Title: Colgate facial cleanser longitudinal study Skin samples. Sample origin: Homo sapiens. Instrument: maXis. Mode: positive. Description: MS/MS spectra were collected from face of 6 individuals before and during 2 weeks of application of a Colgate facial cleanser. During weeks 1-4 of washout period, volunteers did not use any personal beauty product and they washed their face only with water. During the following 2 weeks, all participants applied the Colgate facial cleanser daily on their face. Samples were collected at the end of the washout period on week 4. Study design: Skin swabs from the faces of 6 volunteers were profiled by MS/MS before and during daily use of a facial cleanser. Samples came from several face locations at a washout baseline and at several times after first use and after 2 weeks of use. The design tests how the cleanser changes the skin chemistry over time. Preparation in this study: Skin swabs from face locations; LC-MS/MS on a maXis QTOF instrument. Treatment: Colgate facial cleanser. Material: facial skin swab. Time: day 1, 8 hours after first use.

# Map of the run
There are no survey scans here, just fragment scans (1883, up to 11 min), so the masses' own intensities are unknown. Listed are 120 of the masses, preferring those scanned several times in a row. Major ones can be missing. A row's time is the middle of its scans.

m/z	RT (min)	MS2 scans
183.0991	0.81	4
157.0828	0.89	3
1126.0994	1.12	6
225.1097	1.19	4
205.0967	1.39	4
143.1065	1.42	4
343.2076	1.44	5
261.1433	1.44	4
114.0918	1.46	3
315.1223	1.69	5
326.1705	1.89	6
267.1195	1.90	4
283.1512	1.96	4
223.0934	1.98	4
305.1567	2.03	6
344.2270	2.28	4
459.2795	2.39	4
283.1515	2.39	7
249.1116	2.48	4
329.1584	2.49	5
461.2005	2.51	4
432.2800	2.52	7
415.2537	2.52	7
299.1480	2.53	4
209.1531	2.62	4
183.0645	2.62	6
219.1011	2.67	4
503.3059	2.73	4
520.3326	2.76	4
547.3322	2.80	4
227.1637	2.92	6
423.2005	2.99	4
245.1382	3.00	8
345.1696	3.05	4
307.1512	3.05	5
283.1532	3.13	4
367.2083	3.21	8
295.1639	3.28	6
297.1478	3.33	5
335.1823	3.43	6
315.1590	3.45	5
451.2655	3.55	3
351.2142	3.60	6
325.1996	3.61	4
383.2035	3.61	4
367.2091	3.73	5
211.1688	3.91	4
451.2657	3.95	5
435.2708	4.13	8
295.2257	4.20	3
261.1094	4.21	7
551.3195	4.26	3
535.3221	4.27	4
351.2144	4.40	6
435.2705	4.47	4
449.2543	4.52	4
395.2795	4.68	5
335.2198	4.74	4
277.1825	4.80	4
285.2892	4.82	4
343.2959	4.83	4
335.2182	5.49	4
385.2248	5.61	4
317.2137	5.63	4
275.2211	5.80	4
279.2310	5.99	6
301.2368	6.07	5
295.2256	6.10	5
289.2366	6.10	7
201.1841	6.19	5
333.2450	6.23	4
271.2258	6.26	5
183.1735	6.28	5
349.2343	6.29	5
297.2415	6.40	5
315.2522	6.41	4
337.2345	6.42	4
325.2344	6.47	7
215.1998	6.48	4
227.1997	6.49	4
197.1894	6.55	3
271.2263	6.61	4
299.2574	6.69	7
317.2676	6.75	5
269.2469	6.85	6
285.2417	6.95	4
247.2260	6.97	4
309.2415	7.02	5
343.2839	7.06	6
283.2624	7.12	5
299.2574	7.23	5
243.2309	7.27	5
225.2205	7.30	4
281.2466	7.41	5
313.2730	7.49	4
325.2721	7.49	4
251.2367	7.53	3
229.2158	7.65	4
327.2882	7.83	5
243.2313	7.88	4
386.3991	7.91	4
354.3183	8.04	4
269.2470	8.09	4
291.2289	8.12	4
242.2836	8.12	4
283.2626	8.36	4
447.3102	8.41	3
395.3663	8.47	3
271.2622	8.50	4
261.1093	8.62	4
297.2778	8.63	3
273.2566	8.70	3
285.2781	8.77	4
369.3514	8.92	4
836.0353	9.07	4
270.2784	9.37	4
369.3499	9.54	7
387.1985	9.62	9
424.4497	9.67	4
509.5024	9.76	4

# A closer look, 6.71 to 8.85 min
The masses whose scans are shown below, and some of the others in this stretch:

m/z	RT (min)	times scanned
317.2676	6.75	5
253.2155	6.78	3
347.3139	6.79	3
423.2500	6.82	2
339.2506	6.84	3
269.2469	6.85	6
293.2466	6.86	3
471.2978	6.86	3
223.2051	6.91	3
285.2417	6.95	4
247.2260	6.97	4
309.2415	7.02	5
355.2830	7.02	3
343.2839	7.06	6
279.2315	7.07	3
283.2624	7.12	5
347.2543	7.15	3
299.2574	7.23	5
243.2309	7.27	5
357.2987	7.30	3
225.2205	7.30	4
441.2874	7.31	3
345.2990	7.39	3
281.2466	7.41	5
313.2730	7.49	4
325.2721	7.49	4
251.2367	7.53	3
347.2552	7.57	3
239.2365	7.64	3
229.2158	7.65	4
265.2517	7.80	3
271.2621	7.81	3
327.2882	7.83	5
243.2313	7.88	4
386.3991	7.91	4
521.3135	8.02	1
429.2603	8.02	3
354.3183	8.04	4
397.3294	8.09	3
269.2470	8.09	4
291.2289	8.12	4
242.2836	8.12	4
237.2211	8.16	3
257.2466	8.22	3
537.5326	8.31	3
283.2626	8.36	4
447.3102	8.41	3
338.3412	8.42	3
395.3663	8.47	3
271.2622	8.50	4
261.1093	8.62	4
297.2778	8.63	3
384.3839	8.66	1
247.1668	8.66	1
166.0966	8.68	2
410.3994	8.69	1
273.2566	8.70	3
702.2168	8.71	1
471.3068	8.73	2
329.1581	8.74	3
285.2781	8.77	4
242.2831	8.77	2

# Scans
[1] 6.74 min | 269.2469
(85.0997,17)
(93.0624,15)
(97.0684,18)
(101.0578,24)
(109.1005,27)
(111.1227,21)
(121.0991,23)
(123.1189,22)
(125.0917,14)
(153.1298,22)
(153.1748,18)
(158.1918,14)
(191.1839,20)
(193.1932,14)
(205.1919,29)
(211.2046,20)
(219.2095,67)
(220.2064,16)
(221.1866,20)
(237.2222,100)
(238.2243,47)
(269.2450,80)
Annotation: Composition C17H33O2+; not identified further. May be an in-source fragment. Much of the strong signal is not assigned to this ion.

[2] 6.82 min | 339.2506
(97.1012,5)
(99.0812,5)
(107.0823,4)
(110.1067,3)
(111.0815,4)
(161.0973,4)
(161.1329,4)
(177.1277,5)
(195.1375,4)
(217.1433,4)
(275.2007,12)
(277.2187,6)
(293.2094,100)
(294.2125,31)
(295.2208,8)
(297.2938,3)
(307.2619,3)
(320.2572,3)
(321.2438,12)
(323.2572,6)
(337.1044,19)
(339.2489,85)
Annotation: C20H35O4+; most likely C20H34O4 as [M+H]+. No structure assigned. This scan alone may not settle the call. Estimated probability 0.82.
Assigned peaks: 339.2489 = C20H35O4+ (precursor) | 321.2438 = C20H33O3+ (H2O lost) | 293.2094 = C18H29O3+ (C2H6O lost) | 275.2007 = C18H27O2+ | 177.1277 = C12H17O+ (C8H18O3 lost) | 99.0812 = C6H11O+ | 97.1012 = C7H13+

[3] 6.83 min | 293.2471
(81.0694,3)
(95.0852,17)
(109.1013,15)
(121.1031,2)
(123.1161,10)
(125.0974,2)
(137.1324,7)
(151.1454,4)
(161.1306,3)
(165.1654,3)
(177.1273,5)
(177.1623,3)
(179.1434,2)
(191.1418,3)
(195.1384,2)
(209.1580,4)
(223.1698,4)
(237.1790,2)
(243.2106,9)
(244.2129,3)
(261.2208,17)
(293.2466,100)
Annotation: Tentatively the lipid FA 18:3 methyl ester (C19H32O2, [M+H]+). Estimated probability 0.55.
Assigned peaks: 293.2466 = C19H33O2+ (precursor) | 261.2208 = C18H29O+ (CH4O lost) | 243.2106 = C18H27+ | 223.1698 = C14H23O2+ (C5H10 lost) | 195.1384 = C12H19O2+ (C7H14 lost) | 191.1418 = C13H19O+ (C6H14O lost) | 179.1434 = C12H19O+ (C7H14O lost) | 177.1623 = C13H21+ (C6H12O2 lost) | 177.1273 = C12H17O+ (C7H16O lost) | 137.1324 = C10H17+ (C9H16O2 lost) | 123.1161 = C9H15+ (C10H18O2 lost) | 109.1013 = C8H13+ (C11H20O2 lost) | 95.0852 = C7H11+ (C12H22O2 lost) | 81.0694 = C6H9+

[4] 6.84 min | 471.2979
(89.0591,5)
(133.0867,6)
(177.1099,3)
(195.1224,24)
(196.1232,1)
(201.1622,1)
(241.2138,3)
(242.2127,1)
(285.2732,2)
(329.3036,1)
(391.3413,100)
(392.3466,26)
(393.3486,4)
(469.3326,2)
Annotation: Likely CCCCCCCCCCCCCCOCCOCCOCCOCCOS(=O)(=O)O or a close isomer (C22H46O8S, [M+H]+). Estimated probability 0.72.
Assigned peaks: 391.3413 = C22H47O5+ (SO3 lost) | 195.1224 = C8H19O5+ | 133.0867 = C6H13O3+ | 89.0591 = C4H9O2+

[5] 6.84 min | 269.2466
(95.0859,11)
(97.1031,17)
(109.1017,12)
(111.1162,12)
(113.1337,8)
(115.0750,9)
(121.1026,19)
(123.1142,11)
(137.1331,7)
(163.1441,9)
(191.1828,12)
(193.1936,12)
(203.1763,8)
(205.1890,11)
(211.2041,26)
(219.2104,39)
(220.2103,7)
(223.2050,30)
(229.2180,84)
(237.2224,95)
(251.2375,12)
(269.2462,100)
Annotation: Tentatively the lipid FA 16:1 methyl ester (C17H32O2, [M+H]+). This scan alone may not settle the call. Estimated probability 0.69.
Assigned peaks: 269.2462 = C17H33O2+ (precursor) | 251.2375 = C17H31O+ (H2O lost) | 237.2224 = C16H29O+ (CH4O lost) | 223.2050 = C15H27O+ (C2H6O lost) | 219.2104 = C16H27+ | 211.2041 = C14H27O+ (C3H6O lost) | 193.1936 = C14H25+ (C3H8O2 lost) | 137.1331 = C10H17+ (C7H16O2 lost) | 115.0750 = C6H11O2+ (C11H22 lost) | 111.1162 = C8H15+ (C9H18O2 lost) | 109.1017 = C8H13+ (C9H20O2 lost) | 95.0859 = C7H11+ (C10H22O2 lost)

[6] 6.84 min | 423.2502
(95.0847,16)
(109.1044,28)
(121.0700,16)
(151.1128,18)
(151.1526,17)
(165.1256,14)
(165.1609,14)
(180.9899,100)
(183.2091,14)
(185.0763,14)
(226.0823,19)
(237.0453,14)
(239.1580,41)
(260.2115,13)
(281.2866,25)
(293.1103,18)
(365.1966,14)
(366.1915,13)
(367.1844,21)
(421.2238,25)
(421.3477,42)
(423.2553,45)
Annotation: C20H40O7P+; most likely C20H39O7P as [M+H]+. No structure assigned.

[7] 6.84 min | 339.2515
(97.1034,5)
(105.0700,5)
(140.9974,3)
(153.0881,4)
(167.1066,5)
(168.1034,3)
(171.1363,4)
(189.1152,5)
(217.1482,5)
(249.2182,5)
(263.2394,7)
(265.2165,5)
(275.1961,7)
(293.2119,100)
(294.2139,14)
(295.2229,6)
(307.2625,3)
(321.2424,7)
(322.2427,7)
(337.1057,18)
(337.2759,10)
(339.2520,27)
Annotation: C20H35O4+; most likely C20H34O4 as [M+H]+. No structure assigned. Estimated probability 0.88.
Assigned peaks: 339.2520 = C20H35O4+ (precursor) | 321.2424 = C20H33O3+ (H2O lost) | 293.2119 = C18H29O3+ (C2H6O lost) | 265.2165 = C17H29O2+ (C3H6O2 lost) | 167.1066 = C10H15O2+ (C10H20O2 lost) | 105.0700 = C8H9+

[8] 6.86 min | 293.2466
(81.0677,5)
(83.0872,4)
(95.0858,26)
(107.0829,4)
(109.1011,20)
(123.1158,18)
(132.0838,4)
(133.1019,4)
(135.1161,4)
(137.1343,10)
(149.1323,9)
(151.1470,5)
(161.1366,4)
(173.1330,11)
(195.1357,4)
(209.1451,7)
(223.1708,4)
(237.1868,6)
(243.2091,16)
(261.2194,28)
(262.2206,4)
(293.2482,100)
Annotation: Tentatively the lipid FA 18:3 methyl ester (C19H32O2, [M+H]+). Estimated probability 0.53.
Assigned peaks: 293.2482 = C19H33O2+ (precursor) | 261.2194 = C18H29O+ (CH4O lost) | 243.2091 = C18H27+ | 151.1470 = C11H19+ (C8H14O2 lost) | 149.1323 = C11H17+ (C8H16O2 lost) | 135.1161 = C10H15+ (C9H18O2 lost) | 133.1019 = C10H13+ (C9H20O2 lost) | 123.1158 = C9H15+ (C10H18O2 lost) | 109.1011 = C8H13+ (C11H20O2 lost) | 95.0858 = C7H11+ (C12H22O2 lost)

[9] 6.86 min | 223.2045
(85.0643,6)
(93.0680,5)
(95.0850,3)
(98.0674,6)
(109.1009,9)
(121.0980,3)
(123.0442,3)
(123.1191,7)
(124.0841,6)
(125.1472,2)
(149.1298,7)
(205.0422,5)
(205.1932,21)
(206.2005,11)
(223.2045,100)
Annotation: C15H27O+; most likely C15H26O as [M+H]+. No structure assigned.

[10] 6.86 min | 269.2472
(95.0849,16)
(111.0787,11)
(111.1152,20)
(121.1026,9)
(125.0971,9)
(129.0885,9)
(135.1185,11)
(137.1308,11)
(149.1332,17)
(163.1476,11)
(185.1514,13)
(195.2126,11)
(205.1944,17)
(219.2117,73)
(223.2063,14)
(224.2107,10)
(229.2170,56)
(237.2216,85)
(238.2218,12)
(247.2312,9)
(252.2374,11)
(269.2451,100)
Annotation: Tentatively the lipid FA 16:1 methyl ester (C17H32O2, [M+H]+). This scan alone may not settle the call. Estimated probability 0.60.
Assigned peaks: 269.2451 = C17H33O2+ (precursor) | 237.2216 = C16H29O+ (CH4O lost) | 229.2170 = C14H29O2+ (C3H4 lost) | 223.2063 = C15H27O+ (C2H6O lost) | 219.2117 = C16H27+ | 205.1944 = C15H25+ | 137.1308 = C10H17+ (C7H16O2 lost) | 111.1152 = C8H15+ (C9H18O2 lost) | 95.0849 = C7H11+ (C10H22O2 lost)

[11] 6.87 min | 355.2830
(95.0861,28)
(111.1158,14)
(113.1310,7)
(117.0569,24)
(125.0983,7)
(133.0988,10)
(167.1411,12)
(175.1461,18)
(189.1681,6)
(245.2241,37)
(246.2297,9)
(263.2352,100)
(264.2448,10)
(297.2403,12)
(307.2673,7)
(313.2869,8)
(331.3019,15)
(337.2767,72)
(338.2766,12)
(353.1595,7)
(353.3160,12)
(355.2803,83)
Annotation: Tentatively the lipid MG 18:2 (C21H38O4, [M+H]+). Estimated probability 0.58.
Assigned peaks: 355.2803 = C21H39O4+ (precursor) | 297.2403 = C18H33O3+ (C3H6O lost) | 263.2352 = C18H31O+ (C3H8O3 lost) | 245.2241 = C18H29+ | 113.1310 = C8H17+ | 111.1158 = C8H15+ | 95.0861 = C7H11+

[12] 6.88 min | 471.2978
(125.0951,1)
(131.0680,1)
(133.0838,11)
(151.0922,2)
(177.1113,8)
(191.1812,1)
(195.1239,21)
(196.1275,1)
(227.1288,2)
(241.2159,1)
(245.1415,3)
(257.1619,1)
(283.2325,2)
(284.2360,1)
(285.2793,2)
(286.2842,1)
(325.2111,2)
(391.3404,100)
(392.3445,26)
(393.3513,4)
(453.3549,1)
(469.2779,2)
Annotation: Best ion formula, uncertain: C22H47O8S+. Another ion of the same compound would help confirm this. Estimated probability 0.68.
Assigned peaks: 391.3404 = C22H47O5+ (SO3 lost) | 177.1113 = C8H17O4+

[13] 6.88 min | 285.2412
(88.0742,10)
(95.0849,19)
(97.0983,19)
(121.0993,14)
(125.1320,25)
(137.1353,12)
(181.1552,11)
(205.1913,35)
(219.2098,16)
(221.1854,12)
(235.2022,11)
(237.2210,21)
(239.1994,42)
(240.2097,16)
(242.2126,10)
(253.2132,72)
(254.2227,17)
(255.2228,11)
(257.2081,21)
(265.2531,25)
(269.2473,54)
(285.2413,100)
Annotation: Best ion formula, uncertain: C17H33O3+.

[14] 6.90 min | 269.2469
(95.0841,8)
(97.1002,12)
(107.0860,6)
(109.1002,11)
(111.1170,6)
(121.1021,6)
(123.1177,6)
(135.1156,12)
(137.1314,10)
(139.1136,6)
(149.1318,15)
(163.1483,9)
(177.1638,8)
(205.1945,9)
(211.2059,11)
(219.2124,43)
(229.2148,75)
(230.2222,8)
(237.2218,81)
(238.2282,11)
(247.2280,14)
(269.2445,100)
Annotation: Composition C17H33O2+; not identified further. Estimated probability 1.00.
Assigned peaks: 269.2445 = C17H33O2+ (precursor) | 237.2218 = C16H29O+ (CH4O lost) | 229.2148 = C14H29O2+ (C3H4 lost) | 211.2059 = C14H27O+ (C3H6O lost) | 205.1945 = C15H25+ | 137.1314 = C10H17+ (C7H16O2 lost) | 135.1156 = C10H15+ | 123.1177 = C9H15+ (C8H18O2 lost) | 121.1021 = C9H13+ | 111.1170 = C8H15+ (C9H18O2 lost) | 109.1002 = C8H13+ (C9H20O2 lost) | 107.0860 = C8H11+ | 97.1002 = C7H13+ (C10H20O2 lost) | 95.0841 = C7H11+ (C10H22O2 lost)

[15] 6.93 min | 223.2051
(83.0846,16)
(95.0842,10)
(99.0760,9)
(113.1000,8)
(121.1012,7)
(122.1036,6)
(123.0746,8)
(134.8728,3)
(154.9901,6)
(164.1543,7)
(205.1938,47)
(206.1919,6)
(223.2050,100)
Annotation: C15H27O+; most likely C15H26O as [M+H]+. No structure assigned. Estimated probability 0.89.
Structure candidates for C15H26O [M+H]+, most likely first: Guaiol(-), CC1CCC(C(C)(C)O)CC2=C1CCC2C 16% | none of these 84%
Assigned peaks: 223.2050 = C15H27O+ (precursor) | 205.1938 = C15H25+ (H2O lost) | 121.1012 = C9H13+ (C6H14O lost) | 95.0842 = C7H11+ (C8H16O lost) | 83.0846 = C6H11+ (C9H16O lost)

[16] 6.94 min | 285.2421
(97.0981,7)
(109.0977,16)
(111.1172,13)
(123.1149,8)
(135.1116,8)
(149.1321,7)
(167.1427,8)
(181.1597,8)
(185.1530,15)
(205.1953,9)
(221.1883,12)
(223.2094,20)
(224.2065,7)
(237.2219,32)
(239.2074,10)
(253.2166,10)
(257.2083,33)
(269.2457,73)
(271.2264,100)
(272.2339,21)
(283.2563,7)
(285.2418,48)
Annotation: Best ion formula, uncertain: C17H33O3+. Estimated probability 0.58.
Assigned peaks: 285.2418 = C17H33O3+ (precursor) | 271.2264 = C16H31O3+ (CH2 lost) | 257.2083 = C15H29O3+ (C2H4 lost) | 253.2166 = C16H29O2+ (CH4O lost) | 237.2219 = C16H29O+ (CH4O2 lost) | 221.1883 = C15H25O+ | 205.1953 = C15H25+ | 185.1530 = C11H21O2+ (C6H12O lost) | 181.1597 = C12H21O+ (C5H12O2 lost) | 167.1427 = C11H19O+ (C6H14O2 lost) | 149.1321 = C11H17+ | 111.1172 = C8H15+ (C9H18O3 lost)

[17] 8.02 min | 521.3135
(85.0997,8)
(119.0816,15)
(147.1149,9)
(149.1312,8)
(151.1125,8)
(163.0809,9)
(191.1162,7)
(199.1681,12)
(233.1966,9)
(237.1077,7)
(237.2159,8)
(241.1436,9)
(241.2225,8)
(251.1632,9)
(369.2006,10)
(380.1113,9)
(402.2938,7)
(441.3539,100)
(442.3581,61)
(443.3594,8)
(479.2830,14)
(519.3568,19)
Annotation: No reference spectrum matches. No formula scored well. Losses from the precursor: SO3 to 441.3539. Low-mass fragments fit 151.1125 C10H15O+, 85.0997 C6H13+.

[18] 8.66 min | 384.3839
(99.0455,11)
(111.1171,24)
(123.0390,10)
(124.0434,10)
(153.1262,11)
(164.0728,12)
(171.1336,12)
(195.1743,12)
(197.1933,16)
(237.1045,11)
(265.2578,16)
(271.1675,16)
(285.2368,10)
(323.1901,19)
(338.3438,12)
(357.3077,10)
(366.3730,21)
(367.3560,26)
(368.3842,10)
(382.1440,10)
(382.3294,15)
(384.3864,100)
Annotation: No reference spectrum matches. Candidate ion formulas, none certain: C24H50NO2+, score 0.60. Top candidate: [M+H]+ of C24H49NO2. If C24H50NO2+: assigned ions: 367.3560 C24H47O2+, 366.3730 C24H48NO+, 195.1743 C13H23O+, 153.1262 C10H17O+, 111.1171 C8H15+. Losses from the precursor: NH3 to 367.3560, H2O to 366.3730, C2H6O to 338.3438.

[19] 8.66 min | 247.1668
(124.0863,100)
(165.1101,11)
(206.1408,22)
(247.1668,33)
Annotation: Composition C12H19N6+; not identified further. This scan alone may not settle the call. Estimated probability 0.97.
Assigned peaks: 247.1668 = C12H19N6+ (precursor) | 206.1408 = C10H16N5+ (C2H3N lost) | 124.0863 = C6H10N3+ (C6H9N3 lost)

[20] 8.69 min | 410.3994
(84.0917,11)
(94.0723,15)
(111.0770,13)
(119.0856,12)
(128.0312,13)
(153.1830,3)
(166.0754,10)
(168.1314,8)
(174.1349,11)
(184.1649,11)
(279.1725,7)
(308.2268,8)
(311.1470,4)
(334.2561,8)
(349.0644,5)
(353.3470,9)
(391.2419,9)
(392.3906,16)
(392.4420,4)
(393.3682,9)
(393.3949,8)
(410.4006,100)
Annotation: Best ion formula, uncertain: C26H52NO2+.

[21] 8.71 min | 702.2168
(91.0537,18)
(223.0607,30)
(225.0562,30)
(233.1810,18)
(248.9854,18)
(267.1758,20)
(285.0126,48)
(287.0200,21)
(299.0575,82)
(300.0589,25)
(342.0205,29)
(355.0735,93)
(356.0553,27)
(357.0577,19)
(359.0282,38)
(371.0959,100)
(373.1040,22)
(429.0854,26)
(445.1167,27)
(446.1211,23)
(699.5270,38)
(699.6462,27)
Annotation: Best ion formula, uncertain: C30H40NO18+. This scan alone may not settle the call. Estimated probability 0.72.
Assigned peaks: 445.1167 = C15H25O15+ | 429.0854 = C14H21O15+ | 373.1040 = C23H17O5+ | 371.0959 = C16H19O10+ | 357.0577 = C18H13O8+ | 248.9854 = C7H5O10+ | 223.0607 = C11H11O5+ | 91.0537 = C7H7+

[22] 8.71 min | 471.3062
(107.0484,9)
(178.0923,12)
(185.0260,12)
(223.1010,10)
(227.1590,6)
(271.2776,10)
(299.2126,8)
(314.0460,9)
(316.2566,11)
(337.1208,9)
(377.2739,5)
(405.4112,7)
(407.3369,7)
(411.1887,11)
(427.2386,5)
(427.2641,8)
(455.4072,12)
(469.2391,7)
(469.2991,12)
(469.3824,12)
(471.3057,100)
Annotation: Best ion formula, uncertain: C27H44NaO5+. Another ion of the same compound would help confirm this.

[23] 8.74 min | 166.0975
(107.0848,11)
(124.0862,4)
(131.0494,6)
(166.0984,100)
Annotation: Best ion formula, uncertain: C8H12N3O+. This scan alone may not settle the call.

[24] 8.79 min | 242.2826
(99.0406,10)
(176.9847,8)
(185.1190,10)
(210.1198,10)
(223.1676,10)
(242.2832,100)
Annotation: Best ion formula, uncertain: C16H36N+.

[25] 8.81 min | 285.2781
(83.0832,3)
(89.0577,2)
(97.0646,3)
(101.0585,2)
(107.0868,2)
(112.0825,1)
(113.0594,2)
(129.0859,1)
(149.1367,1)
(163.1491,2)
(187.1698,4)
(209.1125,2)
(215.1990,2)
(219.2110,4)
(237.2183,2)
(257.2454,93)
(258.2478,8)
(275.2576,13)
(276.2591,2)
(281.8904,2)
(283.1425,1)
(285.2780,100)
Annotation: Likely ethyl hexadecanoate, CCCCCCCCCCCCCCCC(=O)OCC or a close isomer (C18H36O2, [M+H]+). Estimated probability 0.71.
Assigned peaks: 285.2780 = C18H37O2+ (precursor) | 257.2454 = C16H33O2+ (C2H4 lost) | 219.2110 = C16H27+

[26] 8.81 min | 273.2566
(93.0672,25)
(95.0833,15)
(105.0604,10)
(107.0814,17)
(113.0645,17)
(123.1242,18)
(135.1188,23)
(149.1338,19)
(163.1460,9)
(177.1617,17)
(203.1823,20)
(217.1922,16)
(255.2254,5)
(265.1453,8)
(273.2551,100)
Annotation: Composition C20H33+; not identified further.

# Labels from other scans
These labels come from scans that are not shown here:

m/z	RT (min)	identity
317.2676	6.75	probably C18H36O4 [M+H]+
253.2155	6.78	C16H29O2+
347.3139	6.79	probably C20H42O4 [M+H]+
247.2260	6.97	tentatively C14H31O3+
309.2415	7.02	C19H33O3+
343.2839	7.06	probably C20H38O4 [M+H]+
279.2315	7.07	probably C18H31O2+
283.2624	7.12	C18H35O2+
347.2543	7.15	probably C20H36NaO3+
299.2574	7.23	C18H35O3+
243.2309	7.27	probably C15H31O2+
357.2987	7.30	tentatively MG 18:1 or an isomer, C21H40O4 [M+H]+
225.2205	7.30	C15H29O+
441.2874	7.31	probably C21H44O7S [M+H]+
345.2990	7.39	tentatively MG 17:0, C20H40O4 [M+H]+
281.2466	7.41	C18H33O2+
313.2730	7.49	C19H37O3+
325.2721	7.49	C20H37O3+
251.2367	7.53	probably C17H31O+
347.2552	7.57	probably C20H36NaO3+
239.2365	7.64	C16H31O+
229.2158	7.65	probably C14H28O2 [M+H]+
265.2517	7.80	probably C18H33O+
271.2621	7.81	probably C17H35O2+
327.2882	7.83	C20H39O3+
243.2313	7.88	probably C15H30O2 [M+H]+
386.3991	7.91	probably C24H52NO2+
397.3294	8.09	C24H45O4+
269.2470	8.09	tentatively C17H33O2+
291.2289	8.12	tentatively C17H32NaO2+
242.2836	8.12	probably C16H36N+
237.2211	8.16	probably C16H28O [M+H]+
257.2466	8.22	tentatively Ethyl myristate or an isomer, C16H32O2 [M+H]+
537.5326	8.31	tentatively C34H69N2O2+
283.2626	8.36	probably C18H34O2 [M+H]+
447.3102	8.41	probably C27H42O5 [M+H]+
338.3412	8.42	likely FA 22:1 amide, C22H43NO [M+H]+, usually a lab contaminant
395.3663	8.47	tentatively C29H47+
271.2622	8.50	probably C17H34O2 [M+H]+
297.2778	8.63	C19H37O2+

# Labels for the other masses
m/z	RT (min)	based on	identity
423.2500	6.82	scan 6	probably C20H39O7P [M+H]+
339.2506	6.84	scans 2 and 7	probably C20H34O4 [M+H]+
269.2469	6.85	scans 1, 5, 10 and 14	tentatively FA 16:1 methyl ester, C17H32O2 [M+H]+
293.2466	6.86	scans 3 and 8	tentatively FA 18:3 methyl ester, C19H32O2 [M+H]+
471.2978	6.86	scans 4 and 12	likely CCCCCCCCCCCCCCOCCOCCOCCOCCOS(=O)(=O)O or an isomer, C22H46O8S [M+H]+, usually a lab contaminant
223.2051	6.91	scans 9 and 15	probably C15H26O [M+H]+
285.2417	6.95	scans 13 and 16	tentatively C17H33O3+
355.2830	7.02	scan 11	tentatively MG 18:2, C21H38O4 [M+H]+
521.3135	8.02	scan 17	unassigned
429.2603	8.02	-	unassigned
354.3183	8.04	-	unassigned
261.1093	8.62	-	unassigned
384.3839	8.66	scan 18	unassigned
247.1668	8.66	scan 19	probably C12H19N6+
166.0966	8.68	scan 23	tentatively C8H12N3O+
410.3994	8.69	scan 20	tentatively C26H52NO2+
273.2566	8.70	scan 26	probably C20H33+
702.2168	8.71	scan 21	tentatively C30H40NO18+
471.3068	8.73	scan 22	tentatively C27H44NaO5+
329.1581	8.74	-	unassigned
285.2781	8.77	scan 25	likely ethyl hexadecanoate or an isomer, C18H36O2 [M+H]+
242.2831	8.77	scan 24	tentatively C16H36N+